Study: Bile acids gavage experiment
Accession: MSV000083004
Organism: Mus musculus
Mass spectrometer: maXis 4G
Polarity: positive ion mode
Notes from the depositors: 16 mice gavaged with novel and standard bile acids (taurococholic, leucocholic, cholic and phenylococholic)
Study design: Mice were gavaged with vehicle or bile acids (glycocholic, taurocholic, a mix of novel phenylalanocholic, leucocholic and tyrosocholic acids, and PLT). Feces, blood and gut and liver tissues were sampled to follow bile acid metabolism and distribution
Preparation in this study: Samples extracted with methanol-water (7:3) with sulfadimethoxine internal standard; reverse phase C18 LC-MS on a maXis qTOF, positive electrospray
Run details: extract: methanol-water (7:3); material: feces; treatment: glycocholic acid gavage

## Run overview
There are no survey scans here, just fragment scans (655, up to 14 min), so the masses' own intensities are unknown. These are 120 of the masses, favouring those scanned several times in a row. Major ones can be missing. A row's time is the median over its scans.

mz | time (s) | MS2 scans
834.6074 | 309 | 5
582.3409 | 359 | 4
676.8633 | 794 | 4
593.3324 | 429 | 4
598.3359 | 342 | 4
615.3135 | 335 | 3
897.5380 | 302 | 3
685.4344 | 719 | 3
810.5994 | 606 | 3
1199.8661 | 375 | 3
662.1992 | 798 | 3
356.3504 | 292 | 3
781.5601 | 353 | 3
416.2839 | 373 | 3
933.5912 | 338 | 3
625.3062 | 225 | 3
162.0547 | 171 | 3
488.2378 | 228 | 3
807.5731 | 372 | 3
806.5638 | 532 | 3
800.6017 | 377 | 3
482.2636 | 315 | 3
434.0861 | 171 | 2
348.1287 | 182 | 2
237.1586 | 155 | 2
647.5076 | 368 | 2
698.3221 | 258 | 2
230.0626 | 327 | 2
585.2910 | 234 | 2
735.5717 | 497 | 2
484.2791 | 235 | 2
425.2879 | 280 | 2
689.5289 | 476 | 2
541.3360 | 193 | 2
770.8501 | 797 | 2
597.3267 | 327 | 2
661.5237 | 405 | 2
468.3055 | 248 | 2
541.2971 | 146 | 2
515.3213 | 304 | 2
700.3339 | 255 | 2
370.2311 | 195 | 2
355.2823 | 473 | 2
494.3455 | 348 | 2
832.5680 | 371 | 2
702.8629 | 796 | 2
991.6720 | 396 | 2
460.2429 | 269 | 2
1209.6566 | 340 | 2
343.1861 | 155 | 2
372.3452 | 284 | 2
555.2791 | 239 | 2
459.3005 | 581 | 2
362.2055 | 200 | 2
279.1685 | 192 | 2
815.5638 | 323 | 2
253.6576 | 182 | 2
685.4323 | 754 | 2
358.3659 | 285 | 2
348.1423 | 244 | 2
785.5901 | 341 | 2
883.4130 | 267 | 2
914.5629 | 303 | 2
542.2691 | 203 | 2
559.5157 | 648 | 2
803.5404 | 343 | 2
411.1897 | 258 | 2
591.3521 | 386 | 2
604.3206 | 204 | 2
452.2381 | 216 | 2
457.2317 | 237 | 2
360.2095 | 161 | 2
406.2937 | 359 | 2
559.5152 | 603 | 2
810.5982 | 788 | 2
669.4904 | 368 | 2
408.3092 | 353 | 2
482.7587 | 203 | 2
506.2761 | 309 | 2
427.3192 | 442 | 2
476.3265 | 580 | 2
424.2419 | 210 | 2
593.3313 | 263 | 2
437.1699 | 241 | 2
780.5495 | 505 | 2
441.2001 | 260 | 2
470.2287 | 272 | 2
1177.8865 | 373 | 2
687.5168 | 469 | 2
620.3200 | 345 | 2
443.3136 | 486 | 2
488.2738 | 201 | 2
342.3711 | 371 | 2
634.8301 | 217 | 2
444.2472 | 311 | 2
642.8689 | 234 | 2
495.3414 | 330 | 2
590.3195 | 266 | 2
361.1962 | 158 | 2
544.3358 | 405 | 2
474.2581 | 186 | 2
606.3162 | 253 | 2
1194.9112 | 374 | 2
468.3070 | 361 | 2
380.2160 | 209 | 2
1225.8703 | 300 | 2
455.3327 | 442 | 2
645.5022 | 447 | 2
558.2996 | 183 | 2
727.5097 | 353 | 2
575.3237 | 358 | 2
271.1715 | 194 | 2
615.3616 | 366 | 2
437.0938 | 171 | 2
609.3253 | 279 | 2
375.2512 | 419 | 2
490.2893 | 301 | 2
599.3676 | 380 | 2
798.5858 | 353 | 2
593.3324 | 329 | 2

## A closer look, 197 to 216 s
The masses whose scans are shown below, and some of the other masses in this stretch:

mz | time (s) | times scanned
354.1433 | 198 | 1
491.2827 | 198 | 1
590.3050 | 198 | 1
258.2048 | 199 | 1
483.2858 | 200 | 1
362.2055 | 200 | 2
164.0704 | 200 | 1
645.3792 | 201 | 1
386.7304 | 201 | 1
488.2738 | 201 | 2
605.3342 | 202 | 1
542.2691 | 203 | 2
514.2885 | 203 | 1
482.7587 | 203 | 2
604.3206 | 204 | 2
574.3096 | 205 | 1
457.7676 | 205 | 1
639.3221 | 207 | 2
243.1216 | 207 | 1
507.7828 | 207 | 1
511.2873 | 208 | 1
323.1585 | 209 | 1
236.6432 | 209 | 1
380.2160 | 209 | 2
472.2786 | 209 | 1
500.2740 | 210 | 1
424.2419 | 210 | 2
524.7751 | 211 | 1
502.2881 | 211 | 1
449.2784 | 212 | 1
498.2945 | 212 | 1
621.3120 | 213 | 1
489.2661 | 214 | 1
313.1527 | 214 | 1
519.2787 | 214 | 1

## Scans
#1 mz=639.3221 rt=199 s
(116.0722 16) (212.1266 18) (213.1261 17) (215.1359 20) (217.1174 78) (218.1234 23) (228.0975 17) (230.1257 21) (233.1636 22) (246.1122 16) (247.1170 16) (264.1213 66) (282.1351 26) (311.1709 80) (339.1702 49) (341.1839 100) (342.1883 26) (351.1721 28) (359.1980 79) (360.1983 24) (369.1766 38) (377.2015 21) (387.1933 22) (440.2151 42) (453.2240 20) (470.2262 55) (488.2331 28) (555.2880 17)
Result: Ion C30H47N4O11+, likely [M+H]+ of C30H46N4O11; structure open. (p = 0.88).
Candidates for C30H46N4O11 [M+H]+, with the chance of each:
  CC(C)CC(NC(=O)C(Cc1ccccc1)NCC(=O)C(O)C(O)C(O)CO)C(=O)NC(C(=O)N1CCCC1C(=O)O)C(C)O (in silico) (15%)
  something else (85%)
Peak formulas, by exact mass:
  m/z 212.1266 C9H16N4O2+•
  m/z 213.1261 C13H15N3+•
  m/z 217.1174 C9H17N2O4+
  m/z 228.0975 C9H14N3O4+
  m/z 246.1122 C14H16NO3+
  m/z 282.1351 C14H20NO5+
  m/z 339.1702 C20H23N2O3+
  m/z 341.1839 C15H25N4O5+
  m/z 351.1721 C21H23N2O3+
  m/z 359.1980 C20H27N2O4+
  m/z 360.1983 C12H30N3O9+
  m/z 377.2015 C15H29N4O7+
  m/z 387.1933 C21H27N2O5+
  m/z 440.2151 C18H34NO11+ (loss of C12H13N3)
  m/z 453.2240 C22H33N2O8+ (loss of C8H14N2O3)
  m/z 488.2331 C29H32N2O5+•

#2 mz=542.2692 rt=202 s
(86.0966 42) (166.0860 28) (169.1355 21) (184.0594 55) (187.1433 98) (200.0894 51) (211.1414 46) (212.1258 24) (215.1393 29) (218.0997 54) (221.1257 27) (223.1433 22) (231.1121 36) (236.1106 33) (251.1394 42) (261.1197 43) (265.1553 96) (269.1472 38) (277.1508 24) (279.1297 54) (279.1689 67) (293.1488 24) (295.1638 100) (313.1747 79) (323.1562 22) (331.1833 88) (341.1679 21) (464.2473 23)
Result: Ion C25H40N3O10+, likely [M+H]+ of C25H39N3O10; structure open. This scan alone may not settle the call. (p = 0.88).
Candidates for C25H39N3O10 [M+H]+, with the chance of each:
  CC(C)CC(NC(=O)C(NCC(=O)C(O)C(O)C(O)CO)C(C)O)C(=O)NC(Cc1ccccc1)C(=O)O (in silico) (15%)
  something else (85%)
Peak formulas, by exact mass:
  m/z 86.0966 C5H12N+
  m/z 166.0860 C9H12NO2+
  m/z 187.1433 C9H19N2O2+
  m/z 200.0894 C4H14N3O6+
  m/z 212.1258 C6H18N3O5+
  m/z 215.1393 C10H19N2O3+
  m/z 223.1433 C12H19N2O2+
  m/z 231.1121 C13H15N2O2+
  m/z 251.1394 C13H19N2O3+
  m/z 265.1553 C14H21N2O3+
  m/z 293.1488 C15H21N2O4+
  m/z 313.1747 C15H25N2O5+
  m/z 331.1833 C22H23N2O+
  m/z 464.2473 C21H38NO10+ (loss of C4H2N2)

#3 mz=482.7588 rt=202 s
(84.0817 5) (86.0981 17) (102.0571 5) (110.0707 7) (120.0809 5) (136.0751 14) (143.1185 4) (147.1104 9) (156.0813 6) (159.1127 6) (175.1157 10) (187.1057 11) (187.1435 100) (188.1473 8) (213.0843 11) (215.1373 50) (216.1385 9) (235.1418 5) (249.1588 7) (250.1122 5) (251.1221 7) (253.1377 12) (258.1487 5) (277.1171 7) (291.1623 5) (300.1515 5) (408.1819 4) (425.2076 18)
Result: Fragments with one fitting formula: 156.0813 C11H10N+, 84.0817 C5H10N+. No formula scored well. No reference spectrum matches.

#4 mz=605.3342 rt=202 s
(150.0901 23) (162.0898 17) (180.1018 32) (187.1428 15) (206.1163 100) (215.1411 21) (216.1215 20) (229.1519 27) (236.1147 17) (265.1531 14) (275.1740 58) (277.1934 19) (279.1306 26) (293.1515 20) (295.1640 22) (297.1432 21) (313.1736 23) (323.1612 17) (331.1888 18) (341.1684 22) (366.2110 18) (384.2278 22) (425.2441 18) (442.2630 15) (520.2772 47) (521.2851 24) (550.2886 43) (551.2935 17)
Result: Ion C27H49N4O11+, likely [M+H]+ of C27H48N4O11; structure open. This scan alone may not settle the call. (p = 0.84).
Peak formulas, by exact mass:
  m/z 150.0901 C7H10N4+•
  m/z 180.1018 C10H14NO2+
  m/z 215.1411 C13H17N3+•
  m/z 236.1147 C9H18NO6+
  m/z 277.1934 C16H25N2O2+
  m/z 279.1306 C9H19N4O6+
  m/z 293.1515 C15H21N2O4+
  m/z 295.1640 C15H23N2O4+
  m/z 313.1736 C10H25N4O7+
  m/z 323.1612 C16H23N2O5+
  m/z 331.1888 C15H27N2O6+
  m/z 341.1684 C11H25N4O8+
  m/z 425.2441 C25H33N2O4+
  m/z 442.2630 C19H40NO10+ (loss of C8H9N3O)
  m/z 520.2772 C24H42NO11+ (loss of C3H7N3)
  m/z 550.2886 C23H42N4O11+•

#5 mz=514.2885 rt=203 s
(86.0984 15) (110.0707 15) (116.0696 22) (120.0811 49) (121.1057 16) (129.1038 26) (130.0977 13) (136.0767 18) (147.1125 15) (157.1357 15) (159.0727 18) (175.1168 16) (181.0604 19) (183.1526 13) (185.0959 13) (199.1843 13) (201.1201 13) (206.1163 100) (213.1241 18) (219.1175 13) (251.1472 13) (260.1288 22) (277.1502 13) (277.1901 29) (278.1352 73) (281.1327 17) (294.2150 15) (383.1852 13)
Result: Fragments with one fitting formula: 147.1125 C6H15N2O2+, 136.0767 C8H10NO+, 120.0811 C8H10N+. No formula scored well. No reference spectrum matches.

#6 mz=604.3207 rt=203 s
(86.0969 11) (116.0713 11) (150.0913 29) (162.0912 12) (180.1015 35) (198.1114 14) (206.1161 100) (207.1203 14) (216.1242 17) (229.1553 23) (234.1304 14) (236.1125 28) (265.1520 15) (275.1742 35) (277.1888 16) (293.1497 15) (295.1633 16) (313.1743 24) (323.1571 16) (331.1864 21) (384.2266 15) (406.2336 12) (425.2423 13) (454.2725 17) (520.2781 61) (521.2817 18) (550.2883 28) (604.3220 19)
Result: Fragments with one fitting formula: 116.0713 C5H10NO2+, 86.0969 C5H12N+. Formula candidates: C31H46N3O9+, score 0.13. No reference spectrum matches.

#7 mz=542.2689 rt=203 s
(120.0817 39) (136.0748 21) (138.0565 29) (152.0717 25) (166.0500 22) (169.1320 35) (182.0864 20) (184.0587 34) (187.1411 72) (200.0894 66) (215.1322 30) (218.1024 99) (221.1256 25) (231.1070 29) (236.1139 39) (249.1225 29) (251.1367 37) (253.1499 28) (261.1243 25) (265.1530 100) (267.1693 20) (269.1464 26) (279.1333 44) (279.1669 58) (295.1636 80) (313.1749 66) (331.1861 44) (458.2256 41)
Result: Ion C25H40N3O10+, likely [M+H]+ of C25H39N3O10; structure open. (p = 0.90).
Candidates for C25H39N3O10 [M+H]+, with the chance of each:
  CC(C)CC(NC(=O)C(NCC(=O)C(O)C(O)C(O)CO)C(C)O)C(=O)NC(Cc1ccccc1)C(=O)O (in silico) (18%)
  CCC(C)C(NC(=O)C(NCC(=O)C(O)C(O)C(O)CO)C(C)O)C(=O)NC(Cc1ccccc1)C(=O)O (in silico) (3%)
  something else (79%)
Peak formulas, by exact mass:
  m/z 120.0817 C8H10N+
  m/z 152.0717 C8H10NO2+
  m/z 166.0500 C8H8NO3+
  m/z 200.0894 C4H14N3O6+
  m/z 215.1322 C14H17NO+•
  m/z 218.1024 C9H16NO5+
  m/z 236.1139 C9H18NO6+
  m/z 249.1225 C13H17N2O3+
  m/z 261.1243 C14H17N2O3+
  m/z 267.1693 C14H23N2O3+
  m/z 279.1333 C14H19N2O4+
  m/z 313.1749 C15H25N2O5+
  m/z 331.1861 C15H27N2O6+
  m/z 458.2256 C21H34N2O9+•

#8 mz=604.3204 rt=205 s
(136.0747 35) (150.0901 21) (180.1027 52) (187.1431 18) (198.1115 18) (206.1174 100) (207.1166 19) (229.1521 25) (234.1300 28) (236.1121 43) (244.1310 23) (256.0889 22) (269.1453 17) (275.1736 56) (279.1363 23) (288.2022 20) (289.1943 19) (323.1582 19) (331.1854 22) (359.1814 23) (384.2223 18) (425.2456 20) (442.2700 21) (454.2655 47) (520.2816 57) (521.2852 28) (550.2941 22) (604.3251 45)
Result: Precursor loses 3 H2O to 550.2941, C6H10O5 to 442.2700. No formula scored well. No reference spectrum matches.

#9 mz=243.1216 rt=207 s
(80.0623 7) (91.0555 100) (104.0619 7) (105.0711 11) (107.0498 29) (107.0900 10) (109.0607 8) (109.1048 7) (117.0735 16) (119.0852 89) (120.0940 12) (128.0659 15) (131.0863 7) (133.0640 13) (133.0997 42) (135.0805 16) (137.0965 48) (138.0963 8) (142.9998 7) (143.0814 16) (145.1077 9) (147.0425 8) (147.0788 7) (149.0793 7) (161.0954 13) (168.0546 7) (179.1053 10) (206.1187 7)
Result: Ion C12H19O5+, likely [M+H]+ of C12H18O5; structure open. (p = 0.91).
Peak formulas, by exact mass:
  m/z 91.0555 C7H7+ (loss of C5H12O5)
  m/z 105.0711 C8H9+ (loss of C4H10O5)
  m/z 107.0498 C7H7O+ (loss of C5H12O4)
  m/z 119.0852 C9H11+ (loss of C3H8O5)
  m/z 120.0940 C9H12+•
  m/z 131.0863 C10H11+
  m/z 133.0640 C9H9O+
  m/z 135.0805 C9H11O+ (loss of C3H8O4)
  m/z 137.0965 C9H13O+ (loss of C3H6O4)
  m/z 161.0954 C11H13O+

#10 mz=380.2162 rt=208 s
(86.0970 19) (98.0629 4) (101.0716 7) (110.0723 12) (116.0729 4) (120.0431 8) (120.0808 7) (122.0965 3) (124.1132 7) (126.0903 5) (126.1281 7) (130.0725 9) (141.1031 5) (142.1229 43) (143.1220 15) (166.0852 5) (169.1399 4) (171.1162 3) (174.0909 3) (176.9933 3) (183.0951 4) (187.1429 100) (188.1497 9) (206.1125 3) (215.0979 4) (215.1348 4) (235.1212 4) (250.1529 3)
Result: The ion is C19H30N3O5+. This scan alone may not settle the call.

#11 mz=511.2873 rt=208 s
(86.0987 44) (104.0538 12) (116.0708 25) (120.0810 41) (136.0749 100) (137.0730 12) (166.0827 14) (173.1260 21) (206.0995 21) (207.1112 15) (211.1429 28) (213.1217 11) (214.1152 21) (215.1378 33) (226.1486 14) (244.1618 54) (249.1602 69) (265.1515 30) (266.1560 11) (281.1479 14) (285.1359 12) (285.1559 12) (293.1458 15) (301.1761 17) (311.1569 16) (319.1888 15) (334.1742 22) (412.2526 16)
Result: Fragments with one fitting formula: 120.0810 C8H10N+, 116.0708 C5H10NO2+. No formula scored well. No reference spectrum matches.

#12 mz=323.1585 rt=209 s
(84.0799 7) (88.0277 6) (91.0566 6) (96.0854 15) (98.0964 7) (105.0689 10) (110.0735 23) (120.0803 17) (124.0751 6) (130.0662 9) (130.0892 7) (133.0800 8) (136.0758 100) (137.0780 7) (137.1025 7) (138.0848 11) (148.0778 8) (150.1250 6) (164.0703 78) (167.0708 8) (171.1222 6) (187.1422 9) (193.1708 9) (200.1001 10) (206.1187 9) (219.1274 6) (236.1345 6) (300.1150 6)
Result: Best ion formula, uncertain: C16H23N2O5+. (p = 0.56).
Peak formulas, by exact mass:
  m/z 84.0799 C5H10N+
  m/z 98.0964 C6H12N+
  m/z 120.0803 C8H10N+
  m/z 124.0751 C7H10NO+ (loss of C9H13NO4)
  m/z 130.0662 C9H8N+ (loss of C7H15NO5)
  m/z 136.0758 C8H10NO+ (loss of C8H13NO4)
  m/z 164.0703 C9H10NO2+ (loss of C7H13NO3)
  m/z 167.0708 C9H11O3+ (loss of C7H12N2O2)
  m/z 193.1708 C12H21N2+ (loss of C4H2O5)
  m/z 206.1187 C12H16NO2+ (loss of C4H7NO3)

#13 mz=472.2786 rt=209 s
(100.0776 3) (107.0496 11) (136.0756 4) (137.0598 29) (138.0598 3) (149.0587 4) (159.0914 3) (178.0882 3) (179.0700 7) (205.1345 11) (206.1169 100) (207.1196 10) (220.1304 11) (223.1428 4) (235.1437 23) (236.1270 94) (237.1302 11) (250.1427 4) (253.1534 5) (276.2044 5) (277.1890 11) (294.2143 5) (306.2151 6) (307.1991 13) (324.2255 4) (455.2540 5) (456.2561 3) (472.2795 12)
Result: Ion C26H38N3O5+, likely [M+H]+ of C26H37N3O5; structure open. (p = 0.91). Likely class: Phenols.
Candidates for C26H37N3O5 [M+H]+, with the chance of each:
  COc1cc(CCC(=O)NCCCN(CCCCN)C(=O)CCc2ccc(O)cc2)ccc1O (in silico) (12%)
  COc1cc(CCC(=O)N(CCCCN)CCCNC(=O)CCc2ccc(O)cc2)ccc1O (in silico) (5%)
  something else (83%)
Peak formulas, by exact mass:
  m/z 107.0496 C7H7O+
  m/z 137.0598 C8H9O2+
  m/z 179.0700 C10H11O3+
  m/z 205.1345 C12H17N2O+
  m/z 206.1169 C12H16NO2+
  m/z 220.1304 C8H18N3O4+
  m/z 235.1437 C13H19N2O2+
  m/z 236.1270 C13H18NO3+
  m/z 455.2540 C26H35N2O5+ (loss of NH3)
  m/z 472.2795 C26H38N3O5+ precursor

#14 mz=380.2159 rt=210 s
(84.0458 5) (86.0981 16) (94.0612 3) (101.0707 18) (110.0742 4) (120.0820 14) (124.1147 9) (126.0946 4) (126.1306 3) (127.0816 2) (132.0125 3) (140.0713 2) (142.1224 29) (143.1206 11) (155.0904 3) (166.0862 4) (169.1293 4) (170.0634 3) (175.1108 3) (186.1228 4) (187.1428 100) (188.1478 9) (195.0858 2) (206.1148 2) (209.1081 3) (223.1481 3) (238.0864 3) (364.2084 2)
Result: The ion is C19H30N3O5+.

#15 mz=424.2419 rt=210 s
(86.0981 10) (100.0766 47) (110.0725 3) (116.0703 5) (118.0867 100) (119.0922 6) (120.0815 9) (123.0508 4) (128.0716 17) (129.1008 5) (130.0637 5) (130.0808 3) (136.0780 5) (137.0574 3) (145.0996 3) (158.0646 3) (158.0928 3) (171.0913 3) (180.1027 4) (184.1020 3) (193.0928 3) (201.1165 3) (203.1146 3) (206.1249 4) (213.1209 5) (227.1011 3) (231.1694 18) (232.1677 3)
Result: Fragments with one fitting formula: 128.0716 C6H10NO2+, 120.0815 C8H10N+, 118.0867 C5H12NO2+, 100.0766 C5H10NO+. No formula scored well. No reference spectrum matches.

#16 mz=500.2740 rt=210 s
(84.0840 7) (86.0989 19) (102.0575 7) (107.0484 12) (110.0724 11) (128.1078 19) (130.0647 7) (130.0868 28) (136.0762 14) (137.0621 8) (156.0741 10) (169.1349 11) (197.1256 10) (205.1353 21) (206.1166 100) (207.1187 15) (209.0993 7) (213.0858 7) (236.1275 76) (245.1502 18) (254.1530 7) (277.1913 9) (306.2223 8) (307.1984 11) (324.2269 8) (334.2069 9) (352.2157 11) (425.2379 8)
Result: Best ion formula, uncertain: C27H38N3O6+. (p = 0.59).
Candidates for C27H37N3O6 [M+H]+, with the chance of each:
  O=C(CO)NCCCCN(CCCNC(=O)CCc1ccc(O)cc1)C(=O)CCc1ccc(O)cc1 (in silico) (11%)
  something else (89%)
Peak formulas, by exact mass:
  m/z 110.0724 C5H8N3+
  m/z 128.1078 C7H14NO+
  m/z 130.0647 C9H8N+
  m/z 130.0868 C6H12NO2+
  m/z 136.0762 C8H10NO+
  m/z 169.1349 C9H17N2O+
  m/z 205.1353 C12H17N2O+
  m/z 206.1166 C12H16NO2+
  m/z 236.1275 C13H18NO3+
  m/z 245.1502 C11H21N2O4+
  m/z 254.1530 C17H20NO+
  m/z 277.1913 C16H25N2O2+
  m/z 306.2223 C22H28N+ (loss of C5H10N2O6)
  m/z 352.2157 C22H28N2O2+•

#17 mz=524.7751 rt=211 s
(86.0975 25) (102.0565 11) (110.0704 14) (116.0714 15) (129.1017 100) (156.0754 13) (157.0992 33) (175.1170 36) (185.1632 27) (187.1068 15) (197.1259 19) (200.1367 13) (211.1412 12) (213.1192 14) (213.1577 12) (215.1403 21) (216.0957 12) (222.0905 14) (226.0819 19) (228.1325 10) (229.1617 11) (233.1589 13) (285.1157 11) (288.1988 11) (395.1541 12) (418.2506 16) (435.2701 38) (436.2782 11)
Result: Fragments with one fitting formula: 116.0714 C5H10NO2+, 86.0975 C5H12N+. No formula scored well. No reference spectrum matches.

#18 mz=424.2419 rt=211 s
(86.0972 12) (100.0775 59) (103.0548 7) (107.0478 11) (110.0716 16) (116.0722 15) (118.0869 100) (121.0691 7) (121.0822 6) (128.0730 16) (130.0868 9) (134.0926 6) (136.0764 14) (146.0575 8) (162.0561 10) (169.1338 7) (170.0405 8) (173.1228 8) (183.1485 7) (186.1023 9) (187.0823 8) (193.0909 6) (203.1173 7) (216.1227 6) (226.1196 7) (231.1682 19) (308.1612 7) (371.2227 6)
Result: Fragments with one fitting formula: 136.0764 C8H10NO+, 118.0869 C5H12NO2+, 103.0548 C8H7+, 86.0972 C5H12N+. No formula scored well. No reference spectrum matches.

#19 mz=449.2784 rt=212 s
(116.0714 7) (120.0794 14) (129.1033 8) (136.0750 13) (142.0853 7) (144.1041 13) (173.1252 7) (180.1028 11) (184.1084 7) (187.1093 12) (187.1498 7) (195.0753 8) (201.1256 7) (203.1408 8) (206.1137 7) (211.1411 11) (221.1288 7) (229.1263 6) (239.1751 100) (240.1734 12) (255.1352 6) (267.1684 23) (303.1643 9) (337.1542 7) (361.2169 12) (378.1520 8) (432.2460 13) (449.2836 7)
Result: Fragments with one fitting formula: 129.1033 C6H13N2O+, 116.0714 C5H10NO2+. No formula scored well. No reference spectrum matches.

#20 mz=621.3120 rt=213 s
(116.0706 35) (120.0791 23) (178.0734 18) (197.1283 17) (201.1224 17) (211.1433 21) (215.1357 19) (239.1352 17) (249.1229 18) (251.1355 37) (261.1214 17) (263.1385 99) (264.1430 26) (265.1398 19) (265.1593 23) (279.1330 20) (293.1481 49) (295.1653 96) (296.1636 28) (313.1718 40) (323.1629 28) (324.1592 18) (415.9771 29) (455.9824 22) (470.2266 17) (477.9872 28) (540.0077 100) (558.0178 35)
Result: Fragments with one fitting formula: 116.0706 C5H10NO2+. No formula scored well. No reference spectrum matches.

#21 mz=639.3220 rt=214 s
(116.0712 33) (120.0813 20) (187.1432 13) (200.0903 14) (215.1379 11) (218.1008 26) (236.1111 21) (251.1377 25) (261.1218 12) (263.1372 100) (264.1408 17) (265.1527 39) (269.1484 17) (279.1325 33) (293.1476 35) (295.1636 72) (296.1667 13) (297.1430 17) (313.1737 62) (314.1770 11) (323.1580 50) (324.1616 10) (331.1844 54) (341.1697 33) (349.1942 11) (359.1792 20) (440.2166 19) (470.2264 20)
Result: Best ion formula, uncertain: C30H47N4O11+. (p = 0.64).
Candidates for C30H46N4O11 [M+H]+, with the chance of each:
  CC(C)CC(NC(=O)C(NCC(=O)C(O)C(O)C(O)CO)C(C)O)C(=O)NC(Cc1ccccc1)C(=O)N1CCCC1C(=O)O (in silico) (14%)
  something else (86%)
Peak formulas, by exact mass:
  m/z 116.0712 C5H10NO2+
  m/z 120.0813 C8H10N+
  m/z 187.1432 C9H19N2O2+
  m/z 200.0903 C7H12N4O3+•
  m/z 269.1484 C13H21N2O4+
  m/z 323.1580 C11H23N4O7+
  m/z 331.1844 C10H27N4O8+
  m/z 359.1792 C11H27N4O9+
  m/z 470.2264 C22H34N2O9+•

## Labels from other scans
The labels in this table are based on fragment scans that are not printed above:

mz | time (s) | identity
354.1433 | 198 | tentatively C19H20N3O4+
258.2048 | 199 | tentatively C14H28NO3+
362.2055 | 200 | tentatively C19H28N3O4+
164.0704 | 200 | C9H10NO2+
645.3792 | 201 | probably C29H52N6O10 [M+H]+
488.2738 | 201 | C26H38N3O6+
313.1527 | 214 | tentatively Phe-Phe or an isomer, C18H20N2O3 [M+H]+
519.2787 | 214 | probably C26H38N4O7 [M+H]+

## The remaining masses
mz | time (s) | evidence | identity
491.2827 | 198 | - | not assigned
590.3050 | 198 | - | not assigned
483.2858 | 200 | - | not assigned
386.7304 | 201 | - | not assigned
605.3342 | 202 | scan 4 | probably C27H48N4O11 [M+H]+
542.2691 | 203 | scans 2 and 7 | probably C25H39N3O10 [M+H]+
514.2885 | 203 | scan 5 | not assigned
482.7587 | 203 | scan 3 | not assigned
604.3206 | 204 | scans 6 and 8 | not assigned
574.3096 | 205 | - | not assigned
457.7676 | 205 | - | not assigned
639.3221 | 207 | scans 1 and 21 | probably C30H46N4O11 [M+H]+
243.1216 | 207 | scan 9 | probably C12H18O5 [M+H]+
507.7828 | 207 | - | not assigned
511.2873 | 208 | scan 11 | not assigned
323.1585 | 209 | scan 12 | tentatively C16H23N2O5+
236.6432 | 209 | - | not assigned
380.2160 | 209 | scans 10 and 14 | probably C19H30N3O5+
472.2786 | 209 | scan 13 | probably C26H37N3O5 [M+H]+
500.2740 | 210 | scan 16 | tentatively C27H38N3O6+
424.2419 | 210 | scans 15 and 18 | not assigned
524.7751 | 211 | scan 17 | not assigned
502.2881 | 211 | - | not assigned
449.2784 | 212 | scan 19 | not assigned
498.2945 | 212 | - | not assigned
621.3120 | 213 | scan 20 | not assigned
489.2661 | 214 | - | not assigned